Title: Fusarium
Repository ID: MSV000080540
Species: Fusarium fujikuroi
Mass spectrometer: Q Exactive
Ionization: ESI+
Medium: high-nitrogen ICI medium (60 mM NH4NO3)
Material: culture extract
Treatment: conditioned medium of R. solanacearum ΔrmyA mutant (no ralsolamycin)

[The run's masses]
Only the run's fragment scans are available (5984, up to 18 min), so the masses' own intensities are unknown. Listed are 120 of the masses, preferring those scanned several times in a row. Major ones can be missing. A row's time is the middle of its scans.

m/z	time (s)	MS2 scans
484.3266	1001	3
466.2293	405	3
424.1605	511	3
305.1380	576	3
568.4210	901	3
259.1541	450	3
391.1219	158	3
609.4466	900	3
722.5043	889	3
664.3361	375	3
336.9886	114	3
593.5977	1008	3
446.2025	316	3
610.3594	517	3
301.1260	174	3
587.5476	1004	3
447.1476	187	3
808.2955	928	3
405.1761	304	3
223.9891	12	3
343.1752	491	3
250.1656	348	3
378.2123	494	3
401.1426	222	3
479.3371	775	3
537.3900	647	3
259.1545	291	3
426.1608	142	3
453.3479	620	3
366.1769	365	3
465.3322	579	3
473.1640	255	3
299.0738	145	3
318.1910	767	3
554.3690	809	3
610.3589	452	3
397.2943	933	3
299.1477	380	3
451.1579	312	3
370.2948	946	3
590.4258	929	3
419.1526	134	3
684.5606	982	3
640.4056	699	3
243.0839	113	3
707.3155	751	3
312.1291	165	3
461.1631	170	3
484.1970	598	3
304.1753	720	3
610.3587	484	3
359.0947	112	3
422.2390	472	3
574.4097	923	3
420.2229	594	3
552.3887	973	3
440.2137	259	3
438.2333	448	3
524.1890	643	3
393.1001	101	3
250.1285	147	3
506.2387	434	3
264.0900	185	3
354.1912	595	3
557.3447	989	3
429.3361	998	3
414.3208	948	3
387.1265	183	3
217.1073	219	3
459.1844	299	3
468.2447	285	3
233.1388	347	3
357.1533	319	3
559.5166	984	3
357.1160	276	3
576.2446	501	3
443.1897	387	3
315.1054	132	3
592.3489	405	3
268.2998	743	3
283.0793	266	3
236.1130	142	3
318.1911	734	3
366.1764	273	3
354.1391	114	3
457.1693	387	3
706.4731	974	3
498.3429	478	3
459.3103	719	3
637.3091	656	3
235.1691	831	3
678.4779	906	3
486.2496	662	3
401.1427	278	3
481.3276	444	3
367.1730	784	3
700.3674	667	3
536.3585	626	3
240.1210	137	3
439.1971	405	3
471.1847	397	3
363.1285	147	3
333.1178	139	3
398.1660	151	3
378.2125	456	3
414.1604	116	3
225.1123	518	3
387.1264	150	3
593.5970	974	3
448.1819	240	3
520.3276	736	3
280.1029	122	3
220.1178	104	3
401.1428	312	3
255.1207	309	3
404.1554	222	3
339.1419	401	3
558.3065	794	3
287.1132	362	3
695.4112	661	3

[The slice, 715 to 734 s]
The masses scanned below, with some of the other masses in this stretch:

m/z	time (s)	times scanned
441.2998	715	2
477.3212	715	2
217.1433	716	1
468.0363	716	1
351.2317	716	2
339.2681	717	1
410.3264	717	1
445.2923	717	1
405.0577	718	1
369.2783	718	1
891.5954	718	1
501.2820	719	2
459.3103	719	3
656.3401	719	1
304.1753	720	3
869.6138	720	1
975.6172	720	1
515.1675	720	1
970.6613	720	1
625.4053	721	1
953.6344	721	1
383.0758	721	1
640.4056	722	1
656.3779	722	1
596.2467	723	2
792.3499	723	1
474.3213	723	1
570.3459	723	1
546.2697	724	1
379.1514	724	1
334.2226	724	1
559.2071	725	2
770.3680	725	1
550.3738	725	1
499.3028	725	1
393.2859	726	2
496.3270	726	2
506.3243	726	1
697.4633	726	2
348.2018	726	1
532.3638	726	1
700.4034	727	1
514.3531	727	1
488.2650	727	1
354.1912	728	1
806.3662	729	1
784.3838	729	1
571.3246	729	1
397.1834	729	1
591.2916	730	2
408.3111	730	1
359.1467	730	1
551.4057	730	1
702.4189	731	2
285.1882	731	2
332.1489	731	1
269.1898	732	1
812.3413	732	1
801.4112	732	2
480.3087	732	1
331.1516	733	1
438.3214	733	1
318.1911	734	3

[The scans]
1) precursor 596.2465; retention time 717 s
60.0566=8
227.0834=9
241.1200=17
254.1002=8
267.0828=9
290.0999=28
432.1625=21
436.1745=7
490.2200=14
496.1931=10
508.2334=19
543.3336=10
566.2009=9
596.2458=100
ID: Ranked ion formulas (unconfirmed): C25H43NO13P+ 0.13.

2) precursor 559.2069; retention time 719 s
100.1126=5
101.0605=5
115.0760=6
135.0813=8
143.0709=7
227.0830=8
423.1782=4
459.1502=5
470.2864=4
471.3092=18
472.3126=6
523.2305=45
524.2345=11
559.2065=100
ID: Losses from the precursor: HCl to 523.2305. By mass alone: 135.0813 C9H11O+, 101.0605 C5H9O2+, 100.1126 C6H14N+.

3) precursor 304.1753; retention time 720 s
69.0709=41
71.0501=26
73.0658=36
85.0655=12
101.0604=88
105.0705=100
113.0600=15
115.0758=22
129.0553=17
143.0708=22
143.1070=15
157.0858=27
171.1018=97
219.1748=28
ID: Likely formula C14H22O6 ([M+NH4]+, ion C14H26NO6+).
Fragment ions: 171.1018 = C9H15O3+ loss of C5H11NO3; 157.0858 = C8H13O3+ loss of C6H13NO3; 143.1070 = C8H15O2+ loss of C6H11NO4; 129.0553 = C6H9O3+ loss of C8H17NO3; 115.0758 = C6H11O2+ loss of C8H15NO4; 113.0600 = C6H9O2+ loss of C8H17NO4; 105.0705 = C8H9+; 101.0604 = C5H9O2+; 85.0655 = C5H9O+; 73.0658 = C4H9O+; 71.0501 = C4H7O+; 69.0709 = C5H9+

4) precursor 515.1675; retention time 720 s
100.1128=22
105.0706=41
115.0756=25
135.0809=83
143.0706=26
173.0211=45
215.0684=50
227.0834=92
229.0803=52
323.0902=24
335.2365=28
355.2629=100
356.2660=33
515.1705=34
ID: By mass alone: 105.0706 C8H9+, 100.1128 C6H14N+.

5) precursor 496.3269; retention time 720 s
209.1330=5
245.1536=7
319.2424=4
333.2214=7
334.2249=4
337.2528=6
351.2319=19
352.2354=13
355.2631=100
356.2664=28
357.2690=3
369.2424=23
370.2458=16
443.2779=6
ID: Likely formula C27H42O7 ([M+NH4]+, ion C27H46NO7+).
Fragment ions: 369.2424 = C24H33O3+; 355.2631 = C24H35O2+; 352.2354 = C16H34NO7+ loss of C11H12; 351.2319 = C24H31O2+; 337.2528 = C24H33O+; 334.2249 = C16H32NO6+ loss of C11H14O; 333.2214 = C24H29O+; 245.1536 = C16H21O2+; 209.1330 = C16H17+
Possible structures for C27H42O7 [M+NH4]+ (probability): CC(=O)C(=O)OC1CCC2(C)C(C1)CC(O)C1C2CC(O)C2(C)C(C(C)CCC(=O)O)CCC12 0.16; something else 0.84

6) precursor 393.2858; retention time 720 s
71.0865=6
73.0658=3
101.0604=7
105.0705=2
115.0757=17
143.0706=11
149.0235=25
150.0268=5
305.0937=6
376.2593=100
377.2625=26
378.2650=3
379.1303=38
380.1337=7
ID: Best ion formula, uncertain: C21H37N4O3+.
Fragment ions: 376.2593 = C21H34N3O3+ loss of NH3; 149.0235 = C8H5O3+; 115.0757 = C6H11O2+; 101.0604 = C5H9O2+; 71.0865 = C5H11+
Possible structures for C21H33N3O3 [M+NH4]+ (probability): CC(C)(C)C(=O)Nc1cc(NC(=O)C(C)(C)C)cc(NC(=O)C(C)(C)C)c1 0.25; something else 0.75

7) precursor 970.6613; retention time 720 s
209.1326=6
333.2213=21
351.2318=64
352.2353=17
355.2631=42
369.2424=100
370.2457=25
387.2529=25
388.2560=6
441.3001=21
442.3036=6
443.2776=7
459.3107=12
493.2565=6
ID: The ion is C56H92NO12+. Another ion of the same compound would help confirm this.
Fragment ions: 493.2565 = C37H33O+; 459.3107 = C28H43O5+; 443.2776 = C34H35+; 441.3001 = C28H41O4+; 387.2529 = C24H35O4+; 369.2424 = C24H33O3+; 355.2631 = C24H35O2+; 351.2318 = C24H31O2+; 333.2213 = C24H29O+; 209.1326 = C16H17+

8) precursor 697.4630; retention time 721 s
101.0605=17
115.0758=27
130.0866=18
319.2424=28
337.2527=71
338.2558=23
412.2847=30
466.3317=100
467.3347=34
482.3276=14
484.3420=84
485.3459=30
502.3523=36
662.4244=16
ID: By mass alone: 101.0605 C5H9O2+.

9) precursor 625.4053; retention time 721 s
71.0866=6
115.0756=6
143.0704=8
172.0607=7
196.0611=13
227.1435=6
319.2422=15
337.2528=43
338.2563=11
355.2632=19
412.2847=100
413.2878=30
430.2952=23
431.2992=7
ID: Likely formula C33H53NO9 ([M+NH4]+, ion C33H57N2O9+).
Fragment ions: 430.2952 = C26H40NO4+ loss of C7H17NO5; 412.2847 = C23H40O6+•; 355.2632 = C24H35O2+; 337.2528 = C24H33O+; 319.2422 = C24H31+; 227.1435 = C16H19O+; 196.0611 = C9H10NO4+; 172.0607 = C7H10NO4+; 115.0756 = C6H11O2+; 71.0866 = C5H11+
Possible structures for C33H53NO9 [M+NH4]+ (probability): CC(CCC(=O)NCC(=O)O)C1CCC2C3C(O)CC4CC(OC(=O)CCCCCC(=O)O)CCC4(C)C3CC(O)C12C (in silico) 0.21; something else 0.79

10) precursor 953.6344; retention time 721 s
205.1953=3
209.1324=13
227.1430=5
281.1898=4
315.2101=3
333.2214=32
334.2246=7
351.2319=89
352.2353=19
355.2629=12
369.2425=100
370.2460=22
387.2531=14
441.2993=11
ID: The ion is C56H89O12+. Another ion of the same compound would help confirm this.
Fragment ions: 441.2993 = C28H41O4+; 387.2531 = C24H35O4+; 369.2425 = C24H33O3+; 355.2629 = C24H35O2+; 351.2319 = C24H31O2+; 333.2214 = C24H29O+; 227.1430 = C16H19O+; 209.1324 = C16H17+

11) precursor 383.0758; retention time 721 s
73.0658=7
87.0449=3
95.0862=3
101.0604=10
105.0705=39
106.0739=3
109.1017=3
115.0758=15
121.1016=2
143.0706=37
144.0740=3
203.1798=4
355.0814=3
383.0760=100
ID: Ranked ion formulas (unconfirmed): C20H15O8+ 0.70. Under C20H15O8+: assigned product ions: 355.0814 C19H15O7+, 105.0705 C8H9+, 87.0449 C4H7O2+.

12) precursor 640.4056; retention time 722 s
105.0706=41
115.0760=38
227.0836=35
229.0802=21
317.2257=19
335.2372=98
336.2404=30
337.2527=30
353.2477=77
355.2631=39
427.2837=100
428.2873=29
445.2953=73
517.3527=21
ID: By mass alone: 105.0706 C8H9+.

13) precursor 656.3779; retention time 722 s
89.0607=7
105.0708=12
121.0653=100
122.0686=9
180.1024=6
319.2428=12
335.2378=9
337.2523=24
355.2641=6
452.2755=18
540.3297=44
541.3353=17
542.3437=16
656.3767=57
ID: By mass alone: 105.0708 C8H9+, 89.0607 C4H9O2+.

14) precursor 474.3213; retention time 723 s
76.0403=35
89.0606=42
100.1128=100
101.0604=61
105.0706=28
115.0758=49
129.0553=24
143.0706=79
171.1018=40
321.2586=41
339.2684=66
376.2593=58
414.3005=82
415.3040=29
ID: Best ion formula, uncertain: C28H44NO5+.
Fragment ions: 414.3005 = C26H40NO3+ loss of C2H4O2; 339.2684 = C24H35O+ loss of C4H9NO4; 321.2586 = C24H33+ loss of C4H11NO5; 171.1018 = C9H15O3+; 129.0553 = C6H9O3+; 115.0758 = C6H11O2+; 105.0706 = C8H9+; 101.0604 = C5H9O2+; 100.1128 = C6H14N+; 76.0403 = C2H6NO2+

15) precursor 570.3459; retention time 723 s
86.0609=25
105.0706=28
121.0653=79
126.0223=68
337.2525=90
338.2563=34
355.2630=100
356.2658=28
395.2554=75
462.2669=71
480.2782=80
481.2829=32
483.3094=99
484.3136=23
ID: Likely formula C30H51NO7S ([M+H]+, ion C30H52NO7S+).
Fragment ions: 483.3094 = C30H43O5+; 480.2782 = C26H42NO5S+ loss of C4H10O2; 355.2630 = C24H35O2+; 126.0223 = C2H8NO3S+; 121.0653 = C8H9O+; 105.0706 = C8H9+; 86.0609 = C4H8NO+

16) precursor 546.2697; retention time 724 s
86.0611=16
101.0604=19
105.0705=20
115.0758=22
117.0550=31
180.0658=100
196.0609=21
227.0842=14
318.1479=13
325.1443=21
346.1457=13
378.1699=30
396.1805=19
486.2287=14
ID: Best ion formula, uncertain: C29H40NO9+.
Fragment ions: 486.2287 = C27H34O8+•; 396.1805 = C23H26NO5+ loss of C6H14O4; 378.1699 = C20H26O7+•; 325.1443 = C20H21O4+; 318.1479 = C18H22O5+•; 196.0609 = C9H10NO4+; 180.0658 = C9H10NO3+; 117.0550 = C5H9O3+; 115.0758 = C6H11O2+; 105.0705 = C8H9+; 101.0604 = C5H9O2+; 86.0611 = C4H8NO+

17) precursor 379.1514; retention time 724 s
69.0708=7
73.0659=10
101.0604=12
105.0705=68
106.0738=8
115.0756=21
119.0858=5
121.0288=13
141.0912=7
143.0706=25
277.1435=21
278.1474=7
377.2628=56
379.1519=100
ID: By mass alone: 119.0858 C9H11+, 105.0705 C8H9+, 101.0604 C5H9O2+, 73.0659 C4H9O+, 69.0708 C5H9+.

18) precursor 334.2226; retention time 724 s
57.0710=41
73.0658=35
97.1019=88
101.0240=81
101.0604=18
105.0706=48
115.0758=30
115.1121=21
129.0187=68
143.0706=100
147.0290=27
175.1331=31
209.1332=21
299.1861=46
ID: Best ion formula, uncertain: C16H32NO6+.
Fragment ions: 299.1861 = C16H27O5+ loss of H2O + NH3; 175.1331 = C9H19O3+ loss of C7H13NO3; 147.0290 = C5H7O5+ loss of C11H25NO; 129.0187 = C5H5O4+; 115.1121 = C7H15O+; 115.0758 = C6H11O2+; 105.0706 = C8H9+; 101.0604 = C5H9O2+; 101.0240 = C4H5O3+; 97.1019 = C7H13+; 73.0658 = C4H9O+; 57.0710 = C4H9+
Possible structures for C16H28O6 [M+NH4]+ (probability): CC(=O)OCC(=O)OCC(C)(C)C1OCC(C)(C)C(C)(C)O1 0.10; 12-(3-carboxypropanoyloxy)dodecanoic acid, O=C(O)CCCCCCCCCCCOC(=O)CCC(=O)O 0.06; CC1(CCCCCCCCC(=O)O)CC(C)(CC(=O)O)OO1 0.03; something else 0.81

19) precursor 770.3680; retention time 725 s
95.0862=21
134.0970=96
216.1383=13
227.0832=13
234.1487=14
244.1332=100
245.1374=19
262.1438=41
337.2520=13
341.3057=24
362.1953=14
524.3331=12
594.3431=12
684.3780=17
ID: By mass alone: 134.0970 C9H12N+, 95.0862 C7H11+.

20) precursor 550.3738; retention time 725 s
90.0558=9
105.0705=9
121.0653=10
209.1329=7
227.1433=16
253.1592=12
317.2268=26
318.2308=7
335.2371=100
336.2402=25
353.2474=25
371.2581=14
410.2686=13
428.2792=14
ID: The ion is C31H52NO7+. Some main peaks are unassigned, so the spectrum may be mixed.

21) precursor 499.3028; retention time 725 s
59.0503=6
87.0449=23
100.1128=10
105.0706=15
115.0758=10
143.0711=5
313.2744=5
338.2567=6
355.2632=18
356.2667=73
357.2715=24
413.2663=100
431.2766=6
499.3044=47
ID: Likely formula C28H44O6 ([M+Na]+, ion C28H44NaO6+).
Fragment ions: 499.3044 = precursor; 431.2766 = C24H40NaO5+ loss of C4H4O; 413.2663 = C24H38NaO4+ loss of C4H6O2; 313.2744 = C19H37O3+ loss of C9H7NaO3; 115.0758 = C6H11O2+; 105.0706 = C8H9+; 87.0449 = C4H7O2+; 59.0503 = C3H7O+

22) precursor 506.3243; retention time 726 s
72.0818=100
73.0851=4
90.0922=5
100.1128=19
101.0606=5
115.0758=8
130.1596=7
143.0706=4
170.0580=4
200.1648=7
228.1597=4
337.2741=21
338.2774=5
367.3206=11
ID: Likely formula C25H48NO7P ([M+H]+, ion C25H49NO7P+).
Fragment ions: 367.3206 = C23H43O3+ loss of C2H6NO4P; 337.2741 = C21H37O3+ loss of C4H12NO4P; 228.1597 = C12H22NO3+; 200.1648 = C11H22NO2+; 170.0580 = C4H13NO4P+; 130.1596 = C8H20N+; 115.0758 = C6H11O2+; 101.0606 = C5H9O2+; 100.1128 = C6H14N+; 90.0922 = C4H12NO+; 72.0818 = C4H10N+
Possible structures for C25H48NO7P [M+H]+ (probability): CCCCCC=CCC=CCCCCCCCC(=O)OC(CO)COP(=O)(O)OCCN(C)C 0.14; CCCCCC=CCC=CCCCCCCCC(=O)OCC(O)COP(=O)(O)OCCN(C)C (in silico) 0.10; something else 0.76

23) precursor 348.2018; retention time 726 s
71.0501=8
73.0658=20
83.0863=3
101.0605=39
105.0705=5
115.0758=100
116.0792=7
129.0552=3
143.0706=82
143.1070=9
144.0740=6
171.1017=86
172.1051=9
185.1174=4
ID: Likely formula C16H26O7 ([M+NH4]+, ion C16H30NO7+).
Fragment ions: 171.1017 = C9H15O3+ loss of C7H15NO4; 143.1070 = C8H15O2+; 115.0758 = C6H11O2+; 105.0705 = C8H9+; 101.0605 = C5H9O2+; 73.0658 = C4H9O+; 71.0501 = C4H7O+

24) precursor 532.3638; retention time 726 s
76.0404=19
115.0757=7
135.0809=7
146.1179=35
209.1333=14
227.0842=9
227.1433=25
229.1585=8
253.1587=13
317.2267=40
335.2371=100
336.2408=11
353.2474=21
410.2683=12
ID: Best ion formula, uncertain: C31H50NO6+.

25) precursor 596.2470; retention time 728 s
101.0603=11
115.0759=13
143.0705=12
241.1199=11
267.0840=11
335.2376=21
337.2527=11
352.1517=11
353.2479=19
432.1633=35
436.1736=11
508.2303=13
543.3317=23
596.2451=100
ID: Unknown.

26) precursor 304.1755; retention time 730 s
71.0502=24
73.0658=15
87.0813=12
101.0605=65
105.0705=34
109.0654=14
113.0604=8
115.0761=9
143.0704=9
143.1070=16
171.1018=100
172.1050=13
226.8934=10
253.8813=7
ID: Likely formula C14H22O6 ([M+NH4]+, ion C14H26NO6+).
Fragment ions: 171.1018 = C9H15O3+ loss of C5H11NO3; 143.1070 = C8H15O2+ loss of C6H11NO4; 115.0761 = C6H11O2+ loss of C8H15NO4; 113.0604 = C6H9O2+ loss of C8H17NO4; 109.0654 = C7H9O+ loss of C7H17NO5; 105.0705 = C8H9+; 101.0605 = C5H9O2+; 87.0813 = C5H11O+; 73.0658 = C4H9O+; 71.0502 = C4H7O+

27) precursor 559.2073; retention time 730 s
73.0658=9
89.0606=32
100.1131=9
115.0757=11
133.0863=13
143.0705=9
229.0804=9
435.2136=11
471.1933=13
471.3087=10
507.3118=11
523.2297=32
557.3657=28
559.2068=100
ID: By mass alone: 100.1131 C6H14N+, 89.0606 C4H9O2+, 73.0658 C4H9O+. Possible markers: 89.0606 (polyethylene glycol unit).

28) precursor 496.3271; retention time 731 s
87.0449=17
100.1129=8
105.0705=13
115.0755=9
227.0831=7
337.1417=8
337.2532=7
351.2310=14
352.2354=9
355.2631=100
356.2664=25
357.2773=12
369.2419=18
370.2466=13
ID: Likely formula C27H42O7 ([M+NH4]+, ion C27H46NO7+).
Fragment ions: 369.2419 = C24H33O3+; 355.2631 = C24H35O2+; 352.2354 = C16H34NO7+ loss of C11H12; 351.2310 = C24H31O2+; 337.2532 = C24H33O+; 115.0755 = C6H11O2+; 105.0705 = C8H9+; 87.0449 = C4H7O2+
Possible structures for C27H42O7 [M+NH4]+ (probability): CC(=O)C(=O)OC1CCC2(C)C(C1)CC(O)C1C2CC(O)C2(C)C(C(C)CCC(=O)O)CCC12 0.16; something else 0.84

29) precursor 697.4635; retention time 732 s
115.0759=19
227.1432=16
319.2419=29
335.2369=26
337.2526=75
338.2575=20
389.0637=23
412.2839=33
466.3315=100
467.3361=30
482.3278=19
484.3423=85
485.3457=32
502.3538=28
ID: Unassigned.

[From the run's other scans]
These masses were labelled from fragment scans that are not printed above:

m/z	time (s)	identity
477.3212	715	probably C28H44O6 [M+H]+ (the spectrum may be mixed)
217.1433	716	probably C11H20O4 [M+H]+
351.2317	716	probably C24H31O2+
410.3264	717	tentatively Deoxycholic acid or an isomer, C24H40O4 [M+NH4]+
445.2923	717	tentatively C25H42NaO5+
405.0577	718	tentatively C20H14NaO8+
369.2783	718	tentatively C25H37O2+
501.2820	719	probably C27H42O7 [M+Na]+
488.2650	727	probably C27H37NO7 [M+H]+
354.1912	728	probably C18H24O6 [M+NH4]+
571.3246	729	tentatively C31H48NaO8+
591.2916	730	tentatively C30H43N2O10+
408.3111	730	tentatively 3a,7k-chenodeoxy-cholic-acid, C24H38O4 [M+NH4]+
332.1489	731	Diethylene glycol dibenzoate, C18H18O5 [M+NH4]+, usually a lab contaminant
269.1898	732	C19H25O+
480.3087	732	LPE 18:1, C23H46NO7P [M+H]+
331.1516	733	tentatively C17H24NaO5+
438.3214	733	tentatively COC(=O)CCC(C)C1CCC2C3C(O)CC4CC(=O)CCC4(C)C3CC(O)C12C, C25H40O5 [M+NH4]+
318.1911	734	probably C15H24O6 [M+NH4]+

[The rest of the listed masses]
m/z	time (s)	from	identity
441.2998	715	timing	probably [M+H-2H2O]+ of the molecule that gives 477.3212 (C28H44O6)
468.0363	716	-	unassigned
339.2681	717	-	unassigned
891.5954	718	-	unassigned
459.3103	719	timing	probably [M+H-H2O]+ of the molecule that gives 477.3212 (C28H44O6)
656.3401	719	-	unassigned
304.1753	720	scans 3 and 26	probably C14H22O6 [M+NH4]+
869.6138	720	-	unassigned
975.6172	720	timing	probably [2M+Na]+ of the molecule that gives 477.3212 (C28H44O6)
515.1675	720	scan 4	unassigned
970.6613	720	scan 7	probably C56H92NO12+
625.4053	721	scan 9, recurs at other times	probably C33H53NO9 [M+NH4]+ (perhaps background, or a peak's tail)
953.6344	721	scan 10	probably C56H89O12+
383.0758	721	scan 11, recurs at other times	unassigned (perhaps background, or a peak's tail)
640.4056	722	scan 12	unassigned
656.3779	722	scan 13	unassigned
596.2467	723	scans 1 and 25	unassigned
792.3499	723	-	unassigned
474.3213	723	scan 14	tentatively C28H44NO5+
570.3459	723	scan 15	probably C30H51NO7S [M+H]+
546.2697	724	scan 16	tentatively C29H40NO9+
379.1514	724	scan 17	unassigned
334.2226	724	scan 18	tentatively C16H32NO6+
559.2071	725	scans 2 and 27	unassigned
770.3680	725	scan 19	unassigned
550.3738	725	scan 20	probably C31H52NO7+ (the spectrum may be mixed)
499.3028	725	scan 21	probably C28H44O6 [M+Na]+
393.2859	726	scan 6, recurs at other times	tentatively C21H37N4O3+ (perhaps background, or a peak's tail)
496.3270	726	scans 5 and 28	probably C27H42O7 [M+NH4]+
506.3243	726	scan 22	probably C25H48NO7P [M+H]+
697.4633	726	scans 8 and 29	unassigned
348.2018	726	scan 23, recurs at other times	probably C16H26O7 [M+NH4]+ (perhaps background, or a peak's tail)
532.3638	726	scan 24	tentatively C31H50NO6+
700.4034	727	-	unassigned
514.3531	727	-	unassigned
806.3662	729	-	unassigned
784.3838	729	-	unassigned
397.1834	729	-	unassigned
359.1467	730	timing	probably [M+Na]+ of the molecule that gives 354.1912 (C18H24O6)
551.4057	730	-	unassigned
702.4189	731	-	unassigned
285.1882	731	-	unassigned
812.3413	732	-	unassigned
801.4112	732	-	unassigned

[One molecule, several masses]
- At 715 s, 4 masses probably come from one molecule, C28H44O6: 477.3212 [M+H]+, 459.3103 [M+H-H2O]+, 441.2998 [M+H-2H2O]+ and 975.6172 [2M+Na]+.
- At 728 s, 2 masses probably come from one molecule, C18H24O6: 354.1912 [M+NH4]+ and 359.1467 [M+Na]+.